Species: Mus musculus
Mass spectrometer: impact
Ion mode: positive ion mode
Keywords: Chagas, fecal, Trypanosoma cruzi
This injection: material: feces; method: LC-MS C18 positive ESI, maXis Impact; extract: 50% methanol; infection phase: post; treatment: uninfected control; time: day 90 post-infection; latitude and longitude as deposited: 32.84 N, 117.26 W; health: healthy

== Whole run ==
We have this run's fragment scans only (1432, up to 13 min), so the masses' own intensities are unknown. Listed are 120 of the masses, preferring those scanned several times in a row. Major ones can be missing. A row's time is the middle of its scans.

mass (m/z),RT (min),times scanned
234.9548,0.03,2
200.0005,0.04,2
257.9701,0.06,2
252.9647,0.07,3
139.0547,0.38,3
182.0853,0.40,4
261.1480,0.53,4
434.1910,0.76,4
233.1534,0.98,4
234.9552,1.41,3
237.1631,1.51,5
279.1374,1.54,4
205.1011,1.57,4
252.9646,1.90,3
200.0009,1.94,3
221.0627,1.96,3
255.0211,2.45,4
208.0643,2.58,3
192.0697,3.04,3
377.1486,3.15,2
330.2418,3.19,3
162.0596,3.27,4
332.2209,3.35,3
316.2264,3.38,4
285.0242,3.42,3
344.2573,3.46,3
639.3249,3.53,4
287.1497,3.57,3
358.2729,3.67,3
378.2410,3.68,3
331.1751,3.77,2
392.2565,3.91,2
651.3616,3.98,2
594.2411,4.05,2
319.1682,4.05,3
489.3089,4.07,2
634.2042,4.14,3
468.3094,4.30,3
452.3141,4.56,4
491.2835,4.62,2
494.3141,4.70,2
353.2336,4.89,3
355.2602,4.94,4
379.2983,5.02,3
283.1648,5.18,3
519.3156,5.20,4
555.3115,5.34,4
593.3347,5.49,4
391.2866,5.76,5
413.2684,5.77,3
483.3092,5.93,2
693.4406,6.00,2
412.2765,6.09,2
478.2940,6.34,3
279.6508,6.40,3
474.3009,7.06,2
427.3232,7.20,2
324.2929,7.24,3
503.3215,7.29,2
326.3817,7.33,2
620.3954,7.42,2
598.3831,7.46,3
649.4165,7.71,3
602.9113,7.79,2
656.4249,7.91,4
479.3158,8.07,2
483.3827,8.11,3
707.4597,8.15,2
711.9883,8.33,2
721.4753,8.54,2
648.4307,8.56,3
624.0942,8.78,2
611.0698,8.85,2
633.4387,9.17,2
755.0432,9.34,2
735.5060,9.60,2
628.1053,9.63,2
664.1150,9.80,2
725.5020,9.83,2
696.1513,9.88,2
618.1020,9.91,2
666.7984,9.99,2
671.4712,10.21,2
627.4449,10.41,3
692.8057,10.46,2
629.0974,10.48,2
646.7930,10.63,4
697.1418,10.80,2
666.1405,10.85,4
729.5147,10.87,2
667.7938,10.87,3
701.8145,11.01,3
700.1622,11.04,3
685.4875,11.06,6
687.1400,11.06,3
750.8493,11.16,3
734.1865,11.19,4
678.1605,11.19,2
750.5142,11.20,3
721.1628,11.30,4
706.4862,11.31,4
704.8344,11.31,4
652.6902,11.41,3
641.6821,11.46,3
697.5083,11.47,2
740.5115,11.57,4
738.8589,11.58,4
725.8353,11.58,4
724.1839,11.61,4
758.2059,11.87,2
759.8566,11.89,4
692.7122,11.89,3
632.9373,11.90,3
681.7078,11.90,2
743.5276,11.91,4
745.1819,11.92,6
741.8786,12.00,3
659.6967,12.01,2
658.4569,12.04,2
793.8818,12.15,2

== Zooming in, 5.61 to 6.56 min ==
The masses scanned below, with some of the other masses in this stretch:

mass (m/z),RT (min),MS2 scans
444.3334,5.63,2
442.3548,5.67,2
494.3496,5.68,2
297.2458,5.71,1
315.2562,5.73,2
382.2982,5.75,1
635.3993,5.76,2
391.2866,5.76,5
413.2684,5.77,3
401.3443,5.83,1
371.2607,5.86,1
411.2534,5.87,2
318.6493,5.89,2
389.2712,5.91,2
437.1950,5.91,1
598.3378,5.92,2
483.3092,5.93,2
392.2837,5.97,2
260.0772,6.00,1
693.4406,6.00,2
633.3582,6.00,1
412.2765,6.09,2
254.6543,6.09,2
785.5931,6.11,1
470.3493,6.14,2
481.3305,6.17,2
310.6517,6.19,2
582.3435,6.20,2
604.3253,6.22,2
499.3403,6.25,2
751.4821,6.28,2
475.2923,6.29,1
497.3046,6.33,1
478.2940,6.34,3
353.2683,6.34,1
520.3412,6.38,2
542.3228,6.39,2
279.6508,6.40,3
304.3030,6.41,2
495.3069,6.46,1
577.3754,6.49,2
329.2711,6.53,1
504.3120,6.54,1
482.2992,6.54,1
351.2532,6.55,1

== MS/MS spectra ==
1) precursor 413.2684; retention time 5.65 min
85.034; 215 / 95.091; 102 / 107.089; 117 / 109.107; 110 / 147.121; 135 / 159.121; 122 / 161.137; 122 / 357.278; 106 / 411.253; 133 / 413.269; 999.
Best ion formula, uncertain: C24H38NaO4+. A better scan would help confirm this.

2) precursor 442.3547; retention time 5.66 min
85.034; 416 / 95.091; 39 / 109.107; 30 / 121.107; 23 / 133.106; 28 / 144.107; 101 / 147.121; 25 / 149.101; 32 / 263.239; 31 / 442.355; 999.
Best ion formula, uncertain: C25H48NO5+.

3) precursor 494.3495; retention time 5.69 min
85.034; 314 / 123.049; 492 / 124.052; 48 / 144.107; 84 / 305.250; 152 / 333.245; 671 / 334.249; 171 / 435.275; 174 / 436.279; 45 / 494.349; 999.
Best ion formula, uncertain: C28H48NO6+. A better scan would help confirm this.

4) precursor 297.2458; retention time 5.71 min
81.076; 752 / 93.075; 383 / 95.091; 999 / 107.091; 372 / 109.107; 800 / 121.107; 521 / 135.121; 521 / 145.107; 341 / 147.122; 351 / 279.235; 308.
Best ion formula, uncertain: C18H33O3+. Some main peaks are unassigned, so the spectrum may be mixed.

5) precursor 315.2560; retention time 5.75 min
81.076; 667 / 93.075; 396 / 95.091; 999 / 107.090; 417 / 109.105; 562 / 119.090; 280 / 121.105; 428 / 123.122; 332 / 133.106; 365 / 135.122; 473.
Ion C18H35O4+, likely [M+H]+ of C18H34O4; structure open. Some main peaks are unassigned, so the spectrum may be mixed.

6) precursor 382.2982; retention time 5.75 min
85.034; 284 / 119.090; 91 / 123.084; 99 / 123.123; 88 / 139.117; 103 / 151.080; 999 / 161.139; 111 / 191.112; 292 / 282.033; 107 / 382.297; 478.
Best ion formula, uncertain: C22H40NO4+. Some main peaks are unassigned, so the spectrum may be mixed.

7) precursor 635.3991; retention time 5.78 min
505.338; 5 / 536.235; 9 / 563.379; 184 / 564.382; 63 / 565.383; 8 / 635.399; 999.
Ion C30H60NaO12+, likely [M+Na]+ of C30H60O12; structure open. Another ion of the same compound would help confirm this. (p = 0.77)

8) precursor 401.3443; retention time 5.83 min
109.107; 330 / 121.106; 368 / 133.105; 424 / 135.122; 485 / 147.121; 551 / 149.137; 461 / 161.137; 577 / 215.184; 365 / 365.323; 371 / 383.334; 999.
Ion formula C27H45O2+; adduct and structure open. Some main peaks are unassigned, so the spectrum may be mixed.

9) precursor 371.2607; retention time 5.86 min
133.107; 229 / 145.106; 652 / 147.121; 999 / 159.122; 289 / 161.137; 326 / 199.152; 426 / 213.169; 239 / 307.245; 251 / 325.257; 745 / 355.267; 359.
Best ion formula, uncertain: C24H35O3+. A better scan would help confirm this. Some main peaks are unassigned, so the spectrum may be mixed.

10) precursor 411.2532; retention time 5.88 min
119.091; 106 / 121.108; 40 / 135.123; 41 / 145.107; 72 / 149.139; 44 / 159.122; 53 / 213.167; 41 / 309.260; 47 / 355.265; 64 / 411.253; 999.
Best ion formula, uncertain: C24H36NaO4+. A better scan would help confirm this.

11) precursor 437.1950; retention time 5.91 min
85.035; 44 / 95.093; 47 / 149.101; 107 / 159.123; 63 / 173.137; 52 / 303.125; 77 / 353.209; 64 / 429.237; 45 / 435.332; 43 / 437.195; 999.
Best ion formula, uncertain: C24H30NaO6+.

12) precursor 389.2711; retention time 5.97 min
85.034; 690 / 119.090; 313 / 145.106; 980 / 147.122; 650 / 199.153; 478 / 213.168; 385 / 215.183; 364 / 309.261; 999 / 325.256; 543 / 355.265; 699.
Ion formula C24H37O4+; adduct and structure open. A better scan would help confirm this. Some main peaks are unassigned, so the spectrum may be mixed.

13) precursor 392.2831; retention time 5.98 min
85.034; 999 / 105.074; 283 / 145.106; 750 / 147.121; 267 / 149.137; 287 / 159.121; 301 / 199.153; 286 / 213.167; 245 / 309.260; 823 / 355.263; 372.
Best ion formula, uncertain: C23H38NO4+. A better scan would help confirm this. Some main peaks are unassigned, so the spectrum may be mixed.

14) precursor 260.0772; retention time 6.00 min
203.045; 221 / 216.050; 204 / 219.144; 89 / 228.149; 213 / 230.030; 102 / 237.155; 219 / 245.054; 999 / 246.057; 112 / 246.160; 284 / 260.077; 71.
Ion C14H14NO2S+, likely [M+H]+ of C14H13NO2S; structure open. (p = 0.81).
Peak formulas, by exact mass:
216.050 = C12H10NOS+
230.030 = C12H8NO2S+
260.077 = precursor

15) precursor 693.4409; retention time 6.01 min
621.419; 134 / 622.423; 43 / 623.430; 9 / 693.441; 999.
Ion C33H66NaO13+, likely [M+Na]+ of C33H66O13; structure open. Another ion of the same compound would help confirm this. (p = 0.88)

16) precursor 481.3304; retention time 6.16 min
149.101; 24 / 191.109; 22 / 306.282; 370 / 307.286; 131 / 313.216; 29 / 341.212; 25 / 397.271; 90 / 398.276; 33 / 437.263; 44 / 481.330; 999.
Tentative formulas, best first: C26H45N2O6+, score 0.35.

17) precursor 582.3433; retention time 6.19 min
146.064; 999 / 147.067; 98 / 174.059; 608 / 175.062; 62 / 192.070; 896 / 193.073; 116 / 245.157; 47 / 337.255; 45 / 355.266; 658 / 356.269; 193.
Ion formula C34H48NO7+; adduct and structure open. A better scan would help confirm this.

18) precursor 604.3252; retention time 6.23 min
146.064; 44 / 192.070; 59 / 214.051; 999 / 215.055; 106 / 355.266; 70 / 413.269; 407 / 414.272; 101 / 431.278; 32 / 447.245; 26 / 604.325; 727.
Best ion formula, uncertain: C34H47NNaO7+. (p = 0.64).
Peak formulas, by exact mass:
214.051 = C12H8NO3+
604.325 = precursor
Candidates for C34H47NO7 [M+Na]+, with the chance of each:
CC(CCC(=O)O)C1CCC2C3C(O)CC4CC(OC(=O)CC5C(=O)Nc6ccccc65)CCC4(C)C3CC(O)C12C (in silico) (23%)
none of these (77%)

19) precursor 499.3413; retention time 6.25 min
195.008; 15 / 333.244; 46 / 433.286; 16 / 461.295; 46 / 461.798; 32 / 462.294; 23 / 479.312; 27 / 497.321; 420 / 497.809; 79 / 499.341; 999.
Tentative formulas, best first: C26H47N2O7+, score 0.17.

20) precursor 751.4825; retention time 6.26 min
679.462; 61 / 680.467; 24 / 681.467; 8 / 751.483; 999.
Best ion formula, uncertain: C36H72NaO14+. Another ion of the same compound would help confirm this. (p = 0.74)

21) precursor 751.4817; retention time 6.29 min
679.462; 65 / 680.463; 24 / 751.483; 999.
Best ion formula, uncertain: C36H72NaO14+. Another ion of the same compound would help confirm this. (p = 0.78)

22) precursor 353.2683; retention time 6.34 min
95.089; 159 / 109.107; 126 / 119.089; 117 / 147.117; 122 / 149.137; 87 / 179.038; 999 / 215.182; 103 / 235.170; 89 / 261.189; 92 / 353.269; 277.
Best ion formula, uncertain: C21H37O4+. A better scan would help confirm this. Some main peaks are unassigned, so the spectrum may be mixed.

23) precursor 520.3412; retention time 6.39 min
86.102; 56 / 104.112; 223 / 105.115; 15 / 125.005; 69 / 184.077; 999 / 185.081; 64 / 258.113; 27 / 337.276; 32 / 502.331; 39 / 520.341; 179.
Ion C26H51NO7P+, likely [M+H]+ of C26H50NO7P; structure open. (p = 0.98). Likely class: Glycerophospholipids.
Peak formulas, by exact mass:
184.077 = C12H10NO+
520.341 = precursor

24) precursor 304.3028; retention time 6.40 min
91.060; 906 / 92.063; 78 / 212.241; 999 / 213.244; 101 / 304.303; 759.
Ion formula C21H38N+; adduct and structure open. A better scan would help confirm this. Some main peaks are unassigned, so the spectrum may be mixed.

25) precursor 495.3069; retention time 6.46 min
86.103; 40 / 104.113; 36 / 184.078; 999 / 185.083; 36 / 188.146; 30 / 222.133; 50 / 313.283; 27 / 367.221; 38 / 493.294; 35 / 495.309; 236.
Best ion formula, uncertain: C29H40N3O4+. What was isolated is the M+1 isotope of that ion. (p = 0.63)

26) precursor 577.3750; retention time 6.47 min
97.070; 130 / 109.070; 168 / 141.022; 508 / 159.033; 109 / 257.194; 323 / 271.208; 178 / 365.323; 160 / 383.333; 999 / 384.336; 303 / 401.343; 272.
Ion C33H53O8+, likely [M+H]+ of C33H52O8; structure open. (p = 0.87). Likely class: Steroids and steroid derivatives.
Peak formulas, by exact mass:
257.194 = C18H25O+
271.208 = C19H27O+
365.323 = C27H41+
383.333 = C27H43O+
401.343 = C27H45O2+

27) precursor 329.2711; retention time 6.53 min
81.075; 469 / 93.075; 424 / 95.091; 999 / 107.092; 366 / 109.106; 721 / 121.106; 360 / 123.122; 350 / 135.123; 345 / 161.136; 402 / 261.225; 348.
Ion formula C19H37O4+; adduct and structure open. Some main peaks are unassigned, so the spectrum may be mixed.

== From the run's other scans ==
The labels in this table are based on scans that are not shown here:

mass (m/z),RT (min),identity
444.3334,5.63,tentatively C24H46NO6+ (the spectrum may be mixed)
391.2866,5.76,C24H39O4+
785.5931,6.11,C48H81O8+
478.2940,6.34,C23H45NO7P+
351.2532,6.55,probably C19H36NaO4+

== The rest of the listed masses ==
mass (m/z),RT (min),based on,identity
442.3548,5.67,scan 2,tentatively C25H48NO5+
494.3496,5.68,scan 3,tentatively C28H48NO6+
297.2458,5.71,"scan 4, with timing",probably [M+H-H2O]+ of the molecule that gives 315.2562 (C18H34O4)
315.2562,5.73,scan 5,probably C18H34O4 [M+H]+ (the spectrum may be mixed)
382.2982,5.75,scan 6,tentatively C22H40NO4+ (the spectrum may be mixed)
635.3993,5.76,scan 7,probably C30H60O12 [M+Na]+
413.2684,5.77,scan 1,tentatively C24H38NaO4+
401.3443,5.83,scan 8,probably C27H45O2+ (the spectrum may be mixed)
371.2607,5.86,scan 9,tentatively C24H35O3+ (the spectrum may be mixed)
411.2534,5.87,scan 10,tentatively C24H36NaO4+
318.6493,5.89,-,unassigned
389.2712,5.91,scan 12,probably C24H37O4+ (the spectrum may be mixed)
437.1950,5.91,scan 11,tentatively C24H30NaO6+
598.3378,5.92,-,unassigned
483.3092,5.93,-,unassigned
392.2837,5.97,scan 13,tentatively C23H38NO4+ (the spectrum may be mixed)
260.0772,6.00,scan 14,probably C14H13NO2S [M+H]+
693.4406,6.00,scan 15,probably C33H66O13 [M+Na]+
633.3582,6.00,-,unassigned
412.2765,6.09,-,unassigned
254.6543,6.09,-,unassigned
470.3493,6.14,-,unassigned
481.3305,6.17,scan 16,unassigned
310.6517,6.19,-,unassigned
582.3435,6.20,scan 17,probably C34H48NO7+
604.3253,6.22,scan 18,tentatively C34H47NNaO7+
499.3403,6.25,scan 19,unassigned
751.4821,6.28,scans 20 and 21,tentatively C36H72NaO14+
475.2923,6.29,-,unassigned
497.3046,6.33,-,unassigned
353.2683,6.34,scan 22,tentatively C21H37O4+ (the spectrum may be mixed)
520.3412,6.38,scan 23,probably C26H50NO7P [M+H]+
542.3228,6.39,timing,probably [M+Na]+ of the molecule that gives 520.3412 (C26H50NO7P)
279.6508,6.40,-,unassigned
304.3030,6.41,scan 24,probably C21H38N+ (the spectrum may be mixed)
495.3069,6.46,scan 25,perhaps an isotope peak of C29H40N3O4+
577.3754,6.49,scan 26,probably C33H52O8 [M+H]+
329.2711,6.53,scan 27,probably C19H37O4+ (the spectrum may be mixed)
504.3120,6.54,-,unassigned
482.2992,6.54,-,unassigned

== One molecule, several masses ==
- At 5.73 min, 2 masses probably come from one molecule, C18H34O4: 315.2562 [M+H]+ and 297.2458 [M+H-H2O]+.
- At 6.38 min, 2 masses probably come from one molecule, C26H50NO7P: 520.3412 [M+H]+ and 542.3228 [M+Na]+.